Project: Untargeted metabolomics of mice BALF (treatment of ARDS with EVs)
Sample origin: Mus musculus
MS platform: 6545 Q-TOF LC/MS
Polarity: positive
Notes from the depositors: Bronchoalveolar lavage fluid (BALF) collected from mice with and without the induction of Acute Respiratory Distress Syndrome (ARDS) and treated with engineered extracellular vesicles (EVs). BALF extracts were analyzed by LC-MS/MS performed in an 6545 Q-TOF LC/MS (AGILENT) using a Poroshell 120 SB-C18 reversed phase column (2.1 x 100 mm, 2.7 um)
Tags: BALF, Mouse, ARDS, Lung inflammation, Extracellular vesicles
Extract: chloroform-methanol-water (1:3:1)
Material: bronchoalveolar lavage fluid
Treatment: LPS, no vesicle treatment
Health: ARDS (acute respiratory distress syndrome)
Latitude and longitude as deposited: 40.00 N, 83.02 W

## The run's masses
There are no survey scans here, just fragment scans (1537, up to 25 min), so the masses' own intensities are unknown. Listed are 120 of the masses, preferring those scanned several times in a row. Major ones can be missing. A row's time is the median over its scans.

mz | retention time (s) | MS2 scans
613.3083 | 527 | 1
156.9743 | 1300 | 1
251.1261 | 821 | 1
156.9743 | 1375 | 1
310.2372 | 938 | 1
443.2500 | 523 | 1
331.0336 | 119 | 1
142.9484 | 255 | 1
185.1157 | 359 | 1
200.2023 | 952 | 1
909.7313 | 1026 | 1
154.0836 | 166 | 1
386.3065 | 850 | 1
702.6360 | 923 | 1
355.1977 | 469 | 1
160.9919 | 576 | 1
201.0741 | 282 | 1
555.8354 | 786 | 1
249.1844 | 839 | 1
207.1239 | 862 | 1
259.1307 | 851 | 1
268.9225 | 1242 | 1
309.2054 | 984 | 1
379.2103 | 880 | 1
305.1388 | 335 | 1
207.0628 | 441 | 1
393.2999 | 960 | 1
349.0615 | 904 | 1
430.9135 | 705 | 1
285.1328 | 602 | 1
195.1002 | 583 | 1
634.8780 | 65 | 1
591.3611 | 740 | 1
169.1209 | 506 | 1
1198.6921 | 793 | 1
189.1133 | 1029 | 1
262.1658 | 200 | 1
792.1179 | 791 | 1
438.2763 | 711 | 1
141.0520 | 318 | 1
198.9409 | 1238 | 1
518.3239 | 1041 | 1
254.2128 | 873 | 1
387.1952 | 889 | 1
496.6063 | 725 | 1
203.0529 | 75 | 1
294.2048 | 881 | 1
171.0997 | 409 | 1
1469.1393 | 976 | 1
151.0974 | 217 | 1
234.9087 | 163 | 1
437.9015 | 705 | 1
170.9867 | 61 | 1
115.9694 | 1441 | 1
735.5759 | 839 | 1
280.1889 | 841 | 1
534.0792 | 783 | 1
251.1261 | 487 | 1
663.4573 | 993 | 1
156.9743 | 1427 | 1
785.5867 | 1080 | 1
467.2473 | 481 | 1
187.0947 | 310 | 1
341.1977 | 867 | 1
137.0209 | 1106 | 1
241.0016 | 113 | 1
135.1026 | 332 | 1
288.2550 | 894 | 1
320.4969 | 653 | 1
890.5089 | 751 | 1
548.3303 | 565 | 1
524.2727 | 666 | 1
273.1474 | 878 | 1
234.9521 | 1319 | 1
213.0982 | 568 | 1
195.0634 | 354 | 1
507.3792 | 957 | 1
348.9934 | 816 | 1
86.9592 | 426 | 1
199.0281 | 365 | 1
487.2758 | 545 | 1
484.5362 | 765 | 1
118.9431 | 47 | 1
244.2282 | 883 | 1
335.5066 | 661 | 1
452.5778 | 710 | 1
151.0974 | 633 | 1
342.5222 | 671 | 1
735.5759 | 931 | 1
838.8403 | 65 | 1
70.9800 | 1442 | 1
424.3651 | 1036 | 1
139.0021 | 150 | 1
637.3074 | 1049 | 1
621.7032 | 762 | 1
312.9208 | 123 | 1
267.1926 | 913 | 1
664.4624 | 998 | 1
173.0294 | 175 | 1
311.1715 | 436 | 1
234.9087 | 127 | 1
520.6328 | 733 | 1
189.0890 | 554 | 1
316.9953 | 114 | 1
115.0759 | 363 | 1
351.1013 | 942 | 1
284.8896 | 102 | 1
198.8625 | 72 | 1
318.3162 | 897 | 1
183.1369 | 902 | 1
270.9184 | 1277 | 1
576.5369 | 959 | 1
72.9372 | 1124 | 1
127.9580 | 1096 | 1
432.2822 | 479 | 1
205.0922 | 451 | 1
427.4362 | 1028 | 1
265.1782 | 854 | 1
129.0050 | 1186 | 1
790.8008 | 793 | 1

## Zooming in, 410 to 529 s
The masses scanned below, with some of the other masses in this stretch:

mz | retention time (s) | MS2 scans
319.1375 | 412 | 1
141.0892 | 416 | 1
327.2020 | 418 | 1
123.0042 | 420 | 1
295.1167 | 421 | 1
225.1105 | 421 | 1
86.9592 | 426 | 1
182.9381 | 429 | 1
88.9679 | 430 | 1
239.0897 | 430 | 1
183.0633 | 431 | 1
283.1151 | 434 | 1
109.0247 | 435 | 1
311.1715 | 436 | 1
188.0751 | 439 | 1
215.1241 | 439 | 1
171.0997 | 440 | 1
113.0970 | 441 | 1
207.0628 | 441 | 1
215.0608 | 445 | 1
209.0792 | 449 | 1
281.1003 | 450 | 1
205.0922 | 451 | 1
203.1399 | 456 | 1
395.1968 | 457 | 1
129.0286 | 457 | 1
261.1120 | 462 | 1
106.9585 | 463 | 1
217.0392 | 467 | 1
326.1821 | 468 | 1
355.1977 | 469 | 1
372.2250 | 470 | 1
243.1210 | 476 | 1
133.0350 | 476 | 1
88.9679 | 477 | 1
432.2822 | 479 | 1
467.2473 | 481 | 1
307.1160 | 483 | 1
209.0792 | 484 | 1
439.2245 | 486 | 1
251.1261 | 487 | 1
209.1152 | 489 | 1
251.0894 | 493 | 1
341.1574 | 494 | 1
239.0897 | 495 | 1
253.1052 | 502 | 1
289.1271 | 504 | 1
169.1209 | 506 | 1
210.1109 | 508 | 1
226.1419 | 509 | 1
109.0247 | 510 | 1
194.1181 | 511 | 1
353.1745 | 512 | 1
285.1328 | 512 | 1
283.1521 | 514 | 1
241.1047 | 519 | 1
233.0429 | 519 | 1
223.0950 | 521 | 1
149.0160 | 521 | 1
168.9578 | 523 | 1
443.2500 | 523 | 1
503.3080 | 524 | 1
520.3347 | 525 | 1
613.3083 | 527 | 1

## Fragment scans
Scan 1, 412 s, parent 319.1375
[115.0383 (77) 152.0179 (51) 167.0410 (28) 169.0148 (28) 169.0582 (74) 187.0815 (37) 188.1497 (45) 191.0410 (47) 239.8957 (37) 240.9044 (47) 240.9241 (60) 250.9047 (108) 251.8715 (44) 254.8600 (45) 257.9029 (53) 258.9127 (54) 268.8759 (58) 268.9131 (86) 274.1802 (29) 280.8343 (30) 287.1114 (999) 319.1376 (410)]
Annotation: Best ion formula, uncertain: C12H24NaO8+. This scan alone may not settle the call. Confidence 0.73.
Peaks:
  319.1376: precursor
  287.1114: C11H20NaO7+ (loss of CH4O)
  115.0383: C5H7O3+

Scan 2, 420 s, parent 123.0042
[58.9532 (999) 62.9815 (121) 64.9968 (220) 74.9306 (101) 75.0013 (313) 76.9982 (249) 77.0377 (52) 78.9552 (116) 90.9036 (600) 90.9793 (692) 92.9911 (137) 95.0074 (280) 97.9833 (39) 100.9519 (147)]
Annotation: Precursor loses CH2O2 to 76.9982, CH4S to 75.0013, C2H4O2 to 62.9815. No formula scored well. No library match.

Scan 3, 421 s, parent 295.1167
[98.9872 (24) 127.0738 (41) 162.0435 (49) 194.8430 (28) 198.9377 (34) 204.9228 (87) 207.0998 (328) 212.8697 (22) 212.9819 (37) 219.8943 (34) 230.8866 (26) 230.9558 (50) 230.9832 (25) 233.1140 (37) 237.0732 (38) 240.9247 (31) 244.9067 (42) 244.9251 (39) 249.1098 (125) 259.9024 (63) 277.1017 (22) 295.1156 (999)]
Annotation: Precursor loses CH2O2 to 249.1098. No formula scored well. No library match.

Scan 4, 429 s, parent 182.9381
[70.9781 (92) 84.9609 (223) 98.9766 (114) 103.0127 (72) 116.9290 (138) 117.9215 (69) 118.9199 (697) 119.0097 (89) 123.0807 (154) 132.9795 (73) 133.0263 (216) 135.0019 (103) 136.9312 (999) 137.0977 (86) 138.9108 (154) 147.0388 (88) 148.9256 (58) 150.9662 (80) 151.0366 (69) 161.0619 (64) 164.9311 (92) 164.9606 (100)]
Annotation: Likely inorganic or metal-containing ion. Confidence 0.80.

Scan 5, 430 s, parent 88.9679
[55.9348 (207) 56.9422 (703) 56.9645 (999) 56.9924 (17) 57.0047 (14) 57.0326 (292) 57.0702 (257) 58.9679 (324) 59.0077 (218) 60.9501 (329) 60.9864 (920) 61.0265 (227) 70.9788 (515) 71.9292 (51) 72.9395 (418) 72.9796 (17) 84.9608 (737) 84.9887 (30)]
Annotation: Likely inorganic or metal-containing ion. Confidence 0.80.

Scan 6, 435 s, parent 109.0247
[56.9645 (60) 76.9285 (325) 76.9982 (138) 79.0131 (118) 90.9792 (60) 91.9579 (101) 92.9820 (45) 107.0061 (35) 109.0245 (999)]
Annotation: Precursor loses CH2O to 79.0131, CH4O to 76.9982. No formula scored well. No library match.

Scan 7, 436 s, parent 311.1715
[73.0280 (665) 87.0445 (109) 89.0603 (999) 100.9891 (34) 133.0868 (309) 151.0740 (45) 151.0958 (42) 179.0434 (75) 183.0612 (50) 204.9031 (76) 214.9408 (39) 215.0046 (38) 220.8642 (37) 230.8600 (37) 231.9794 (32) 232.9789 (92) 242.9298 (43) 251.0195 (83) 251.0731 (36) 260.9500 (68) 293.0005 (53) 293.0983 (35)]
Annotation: Best ion formula, uncertain: C13H27O8+. Another ion of the same compound would help confirm this. Confidence 0.79.
Peaks:
  151.0958: C6H15O4+
  133.0868: C6H13O3+
  89.0603: C4H9O2+
  87.0445: C4H7O2+
  73.0280: C3H5O2+

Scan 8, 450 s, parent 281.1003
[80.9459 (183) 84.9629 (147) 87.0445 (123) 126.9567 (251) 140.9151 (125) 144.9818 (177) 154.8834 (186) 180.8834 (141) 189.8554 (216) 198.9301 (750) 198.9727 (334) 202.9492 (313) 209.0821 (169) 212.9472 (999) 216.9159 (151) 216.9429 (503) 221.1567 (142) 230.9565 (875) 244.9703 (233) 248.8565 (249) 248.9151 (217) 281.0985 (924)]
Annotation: No formula scored well. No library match.

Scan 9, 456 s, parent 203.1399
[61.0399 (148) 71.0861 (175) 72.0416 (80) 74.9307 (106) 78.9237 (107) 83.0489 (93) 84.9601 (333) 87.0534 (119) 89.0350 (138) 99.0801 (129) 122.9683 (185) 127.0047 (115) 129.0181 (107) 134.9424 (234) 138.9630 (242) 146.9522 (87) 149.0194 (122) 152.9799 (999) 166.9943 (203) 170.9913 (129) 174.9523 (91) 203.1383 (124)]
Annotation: No formula scored well. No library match.

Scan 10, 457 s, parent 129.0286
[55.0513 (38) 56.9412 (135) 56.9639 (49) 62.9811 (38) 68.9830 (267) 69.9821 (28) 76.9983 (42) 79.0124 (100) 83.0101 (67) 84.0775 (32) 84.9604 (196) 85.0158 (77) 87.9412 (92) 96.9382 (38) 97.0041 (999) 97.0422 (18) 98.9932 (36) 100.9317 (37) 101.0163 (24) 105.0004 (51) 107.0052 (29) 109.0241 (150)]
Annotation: Likely inorganic or metal-containing ion. This scan alone may not settle the call. Confidence 0.78.

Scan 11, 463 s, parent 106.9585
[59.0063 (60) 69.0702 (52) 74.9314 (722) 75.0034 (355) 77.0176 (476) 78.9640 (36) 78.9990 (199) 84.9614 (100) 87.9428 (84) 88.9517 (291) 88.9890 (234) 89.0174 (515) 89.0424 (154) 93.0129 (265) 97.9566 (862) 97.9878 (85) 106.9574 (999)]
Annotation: Precursor loses CH4O to 74.9314. No formula scored well. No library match.

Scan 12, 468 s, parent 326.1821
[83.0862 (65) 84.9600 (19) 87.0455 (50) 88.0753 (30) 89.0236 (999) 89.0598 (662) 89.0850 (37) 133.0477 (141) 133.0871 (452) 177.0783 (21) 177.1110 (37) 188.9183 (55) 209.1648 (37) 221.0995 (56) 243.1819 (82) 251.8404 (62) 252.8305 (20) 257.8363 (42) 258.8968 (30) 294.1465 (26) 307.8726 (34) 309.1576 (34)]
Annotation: Likely 1,3,6,9,12,15,18-heptaoxacycloicosan-2-one, O=C1OCCOCCOCCOCCOCCOCCO1 (C13H24O8, [M+NH4]+). Confidence 0.71.
Peaks:
  133.0871: C6H13O3+
  89.0598: C4H9O2+
  89.0236: C3H5O3+
  83.0862: C6H11+
Structure candidates for C13H24O8 [M+NH4]+, most likely first:
  1,3,6,9,12,15,18-heptaoxacycloicosan-2-one, O=C1OCCOCCOCCOCCOCCOCCO1 (0.71)
  something else (0.29)

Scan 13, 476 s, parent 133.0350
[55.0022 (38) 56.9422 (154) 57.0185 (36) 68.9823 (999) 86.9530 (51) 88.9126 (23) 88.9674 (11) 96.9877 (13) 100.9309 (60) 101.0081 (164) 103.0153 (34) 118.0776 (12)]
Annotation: Likely magnesium adduct ion: MgC3H9O4+. Confidence 0.74.

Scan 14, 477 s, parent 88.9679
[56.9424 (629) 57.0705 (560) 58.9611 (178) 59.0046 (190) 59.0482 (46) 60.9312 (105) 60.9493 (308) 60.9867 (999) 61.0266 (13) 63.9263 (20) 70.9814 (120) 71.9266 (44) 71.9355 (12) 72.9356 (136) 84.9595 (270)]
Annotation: Likely inorganic or metal-containing ion. Confidence 0.80.

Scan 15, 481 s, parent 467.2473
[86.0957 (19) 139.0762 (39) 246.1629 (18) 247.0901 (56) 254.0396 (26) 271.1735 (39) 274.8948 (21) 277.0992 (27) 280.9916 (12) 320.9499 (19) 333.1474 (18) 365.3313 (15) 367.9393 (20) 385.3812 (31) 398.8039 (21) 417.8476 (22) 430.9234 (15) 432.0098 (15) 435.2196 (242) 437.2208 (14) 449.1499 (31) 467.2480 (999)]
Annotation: Precursor loses CH4O to 435.2196. No formula scored well. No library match.

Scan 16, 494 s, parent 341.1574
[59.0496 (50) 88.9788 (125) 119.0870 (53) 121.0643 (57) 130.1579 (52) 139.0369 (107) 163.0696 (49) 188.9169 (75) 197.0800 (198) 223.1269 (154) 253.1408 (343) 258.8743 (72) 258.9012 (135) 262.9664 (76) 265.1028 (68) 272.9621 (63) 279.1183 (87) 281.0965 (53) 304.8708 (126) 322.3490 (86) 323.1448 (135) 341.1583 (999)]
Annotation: Precursor loses H2O to 323.1448. No formula scored well. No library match.

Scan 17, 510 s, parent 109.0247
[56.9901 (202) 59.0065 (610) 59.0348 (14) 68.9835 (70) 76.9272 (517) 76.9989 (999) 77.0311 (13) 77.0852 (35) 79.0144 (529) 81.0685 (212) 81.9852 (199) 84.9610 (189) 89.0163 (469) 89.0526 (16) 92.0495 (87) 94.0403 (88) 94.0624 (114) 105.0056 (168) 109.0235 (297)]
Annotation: Precursor loses CH2O to 79.0144, CH4O to 76.9989. No formula scored well. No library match.

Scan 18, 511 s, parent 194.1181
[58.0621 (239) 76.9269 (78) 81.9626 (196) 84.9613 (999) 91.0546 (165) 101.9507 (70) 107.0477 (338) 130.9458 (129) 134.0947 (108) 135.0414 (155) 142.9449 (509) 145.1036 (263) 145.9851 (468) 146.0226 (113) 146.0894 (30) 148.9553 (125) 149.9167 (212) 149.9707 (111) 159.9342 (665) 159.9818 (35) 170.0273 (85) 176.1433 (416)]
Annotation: Best ion formula, uncertain: C11H16NO2+. Some main peaks are unassigned, so the spectrum may be mixed.

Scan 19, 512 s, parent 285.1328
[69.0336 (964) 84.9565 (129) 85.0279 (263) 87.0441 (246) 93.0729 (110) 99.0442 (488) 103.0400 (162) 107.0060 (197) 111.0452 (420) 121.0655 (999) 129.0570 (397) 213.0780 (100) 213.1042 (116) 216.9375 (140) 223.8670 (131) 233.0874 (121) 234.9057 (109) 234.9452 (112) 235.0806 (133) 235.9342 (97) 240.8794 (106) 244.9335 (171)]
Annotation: Likely formula C14H20O6 ([M+H]+, ion C14H21O6+). This scan alone may not settle the call. Confidence 0.74.
Peaks:
  121.0655: C8H9O+
  111.0452: C6H7O2+
  103.0400: C4H7O3+
  99.0442: C5H7O2+
  87.0441: C4H7O2+
  85.0279: C4H5O2+
  69.0336: C4H5O+

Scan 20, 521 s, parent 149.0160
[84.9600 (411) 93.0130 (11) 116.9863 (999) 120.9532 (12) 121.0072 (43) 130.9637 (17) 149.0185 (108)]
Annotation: Likely inorganic or metal-containing ion. Confidence 0.80.

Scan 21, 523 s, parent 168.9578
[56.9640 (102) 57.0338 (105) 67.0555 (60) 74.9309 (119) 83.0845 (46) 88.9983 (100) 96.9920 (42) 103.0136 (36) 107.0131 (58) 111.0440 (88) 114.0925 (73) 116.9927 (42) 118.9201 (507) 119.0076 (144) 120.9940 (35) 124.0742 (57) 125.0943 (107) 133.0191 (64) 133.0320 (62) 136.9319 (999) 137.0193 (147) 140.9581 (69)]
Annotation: Likely inorganic or metal-containing ion. Confidence 0.80.

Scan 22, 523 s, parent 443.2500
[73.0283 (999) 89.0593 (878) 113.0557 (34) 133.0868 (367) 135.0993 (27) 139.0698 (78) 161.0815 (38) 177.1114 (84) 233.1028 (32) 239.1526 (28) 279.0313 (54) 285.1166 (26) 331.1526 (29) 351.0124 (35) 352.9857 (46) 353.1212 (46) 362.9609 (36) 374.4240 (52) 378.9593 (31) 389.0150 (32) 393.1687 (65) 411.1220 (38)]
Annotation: Likely formula C19H38O11 ([M+H]+, ion C19H39O11+). Confidence 0.74.
Peaks:
  177.1114: C8H17O4+
  133.0868: C6H13O3+
  89.0593: C4H9O2+
  73.0283: C3H5O2+
Structure candidates for C19H38O11 [M+H]+, most likely first:
  O=COCCOCCOCCOCCOCCOCCOCCOCCOCCO (in silico) (0.17)
  O=C(O)CCOCCOCCOCCOCCOCCOCCOCCOCCO (0.05)
  something else (0.78)

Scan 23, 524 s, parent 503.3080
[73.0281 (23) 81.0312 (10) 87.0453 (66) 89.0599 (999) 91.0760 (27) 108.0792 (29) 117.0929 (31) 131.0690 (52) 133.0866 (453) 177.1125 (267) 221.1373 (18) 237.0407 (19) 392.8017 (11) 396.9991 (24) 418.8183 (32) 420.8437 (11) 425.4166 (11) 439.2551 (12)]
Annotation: Neutral formula C22H46O12 ([M+H]+); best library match undecaethylene glycol, SMILES OCCOCCOCCOCCOCCOCCOCCOCCOCCOCCOCCO. (Organooxygen compounds).
Peaks:
  221.1373: C10H21O5+ from *CCOCCOCCOCCOCCO
  177.1125: C8H17O4+ from *CCOCCOCCOCCO
  133.0866: C6H13O3+ from *CCOCCOCCO
  89.0599: C4H9O2+ from *CCOCCO
  87.0453: C4H7O2+

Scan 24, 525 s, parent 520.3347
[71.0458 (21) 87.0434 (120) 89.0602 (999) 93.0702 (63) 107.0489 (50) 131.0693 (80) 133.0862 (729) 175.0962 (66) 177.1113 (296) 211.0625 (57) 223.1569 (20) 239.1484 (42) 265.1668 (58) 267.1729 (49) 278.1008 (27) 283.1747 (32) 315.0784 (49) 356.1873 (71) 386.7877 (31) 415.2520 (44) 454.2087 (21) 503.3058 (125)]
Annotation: Elutes with scan 23, and the two masses fit one molecule, C22H46O12, as [M+H]+ there and [M+NH4]+ here. Formula C22H46O12, ion [M+NH4]+. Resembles undecaethylene glycol (C(COCCOCCOCCOCCOCCOCCOCCO)OCCOCCOCCO) but not peak for peak; possibly an isomer. Belongs to Organic oxygen compounds / Organooxygen compounds.
Peaks:
  503.3058: C22H47O12+ (loss of NH3)
  177.1113: C8H17O4+
  175.0962: C8H15O4+
  133.0862: C6H13O3+
  131.0693: C6H11O3+
  89.0602: C4H9O2+
  87.0434: C4H7O2+

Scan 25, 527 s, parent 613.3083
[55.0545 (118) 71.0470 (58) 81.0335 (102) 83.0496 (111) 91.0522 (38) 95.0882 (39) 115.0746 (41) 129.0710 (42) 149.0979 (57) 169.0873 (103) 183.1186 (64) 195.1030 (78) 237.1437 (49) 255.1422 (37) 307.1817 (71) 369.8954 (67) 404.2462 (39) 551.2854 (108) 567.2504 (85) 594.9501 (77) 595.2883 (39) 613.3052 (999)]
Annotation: No formula scored well. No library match.

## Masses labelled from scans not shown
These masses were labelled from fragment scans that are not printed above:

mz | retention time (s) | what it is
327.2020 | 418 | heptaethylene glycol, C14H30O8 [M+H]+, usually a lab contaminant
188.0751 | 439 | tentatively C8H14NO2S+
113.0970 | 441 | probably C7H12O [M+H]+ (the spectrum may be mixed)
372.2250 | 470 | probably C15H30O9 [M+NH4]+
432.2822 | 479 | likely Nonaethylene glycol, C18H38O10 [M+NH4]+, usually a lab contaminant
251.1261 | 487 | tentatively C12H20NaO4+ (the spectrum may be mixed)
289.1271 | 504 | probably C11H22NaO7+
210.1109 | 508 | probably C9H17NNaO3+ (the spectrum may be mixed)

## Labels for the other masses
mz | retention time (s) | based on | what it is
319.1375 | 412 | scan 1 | tentatively C12H24NaO8+
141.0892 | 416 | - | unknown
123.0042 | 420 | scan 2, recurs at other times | unknown (perhaps background, or a peak's tail)
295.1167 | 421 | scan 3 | unknown
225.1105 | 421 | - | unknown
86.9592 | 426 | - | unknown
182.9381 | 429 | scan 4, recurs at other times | probably an inorganic or metal-containing ion (perhaps background, or a peak's tail)
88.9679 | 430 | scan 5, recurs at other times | probably an inorganic or metal-containing ion (perhaps background, or a peak's tail)
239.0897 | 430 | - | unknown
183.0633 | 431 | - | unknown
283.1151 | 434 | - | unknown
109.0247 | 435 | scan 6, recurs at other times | unknown (perhaps background, or a peak's tail)
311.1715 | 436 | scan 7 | tentatively C13H27O8+
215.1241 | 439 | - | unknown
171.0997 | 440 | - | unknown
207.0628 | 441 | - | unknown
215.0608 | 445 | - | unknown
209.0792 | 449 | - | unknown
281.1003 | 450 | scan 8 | unknown
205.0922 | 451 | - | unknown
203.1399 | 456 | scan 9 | unknown
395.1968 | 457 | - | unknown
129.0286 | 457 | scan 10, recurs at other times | probably an inorganic or metal-containing ion (perhaps background, or a peak's tail)
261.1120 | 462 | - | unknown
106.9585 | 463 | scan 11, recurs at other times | unknown (perhaps background, or a peak's tail)
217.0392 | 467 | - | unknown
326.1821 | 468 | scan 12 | likely 1,3,6,9,12,15,18-heptaoxacycloicosan-2-one, C13H24O8 [M+NH4]+, usually a lab contaminant
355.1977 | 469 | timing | probably [M+H]+ of the molecule that gives 372.2250 (C15H30O9)
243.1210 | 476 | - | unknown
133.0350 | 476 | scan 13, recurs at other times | probably a magnesium adduct ion (perhaps background, or a peak's tail)
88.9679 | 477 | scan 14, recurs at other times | probably an inorganic or metal-containing ion (perhaps background, or a peak's tail)
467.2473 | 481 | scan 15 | unknown
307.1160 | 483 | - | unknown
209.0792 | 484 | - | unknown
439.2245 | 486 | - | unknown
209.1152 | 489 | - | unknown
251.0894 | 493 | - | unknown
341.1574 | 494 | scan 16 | unknown
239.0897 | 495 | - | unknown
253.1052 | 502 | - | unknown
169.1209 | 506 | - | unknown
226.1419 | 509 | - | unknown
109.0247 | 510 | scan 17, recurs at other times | unknown (perhaps background, or a peak's tail)
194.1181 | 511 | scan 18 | tentatively C11H16NO2+ (the spectrum may be mixed)
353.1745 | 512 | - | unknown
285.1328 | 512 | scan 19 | probably C14H20O6 [M+H]+
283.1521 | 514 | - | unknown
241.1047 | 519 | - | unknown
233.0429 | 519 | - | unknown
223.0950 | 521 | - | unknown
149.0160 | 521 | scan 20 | probably an inorganic or metal-containing ion
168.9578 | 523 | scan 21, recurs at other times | probably an inorganic or metal-containing ion (perhaps background, or a peak's tail)
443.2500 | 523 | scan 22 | probably C19H38O11 [M+H]+, in a PEG-type series, so probably a contaminant
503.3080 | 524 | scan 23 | putatively undecaethylene glycol, C22H46O12 [M+H]+, usually a lab contaminant
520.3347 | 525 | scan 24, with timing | probably [M+NH4]+ of the molecule that gives 503.3080 (putatively undecaethylene glycol), usually a lab contaminant
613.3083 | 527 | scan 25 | unknown

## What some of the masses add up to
- At 470 s, 2 masses probably come from one molecule, C15H30O9: 372.2250 [M+NH4]+ and 355.1977 [M+H]+.
- At 524 s, 2 masses probably come from one molecule, putatively undecaethylene glycol (C22H46O12), usually a lab contaminant: 503.3080 [M+H]+ and 520.3347 [M+NH4]+.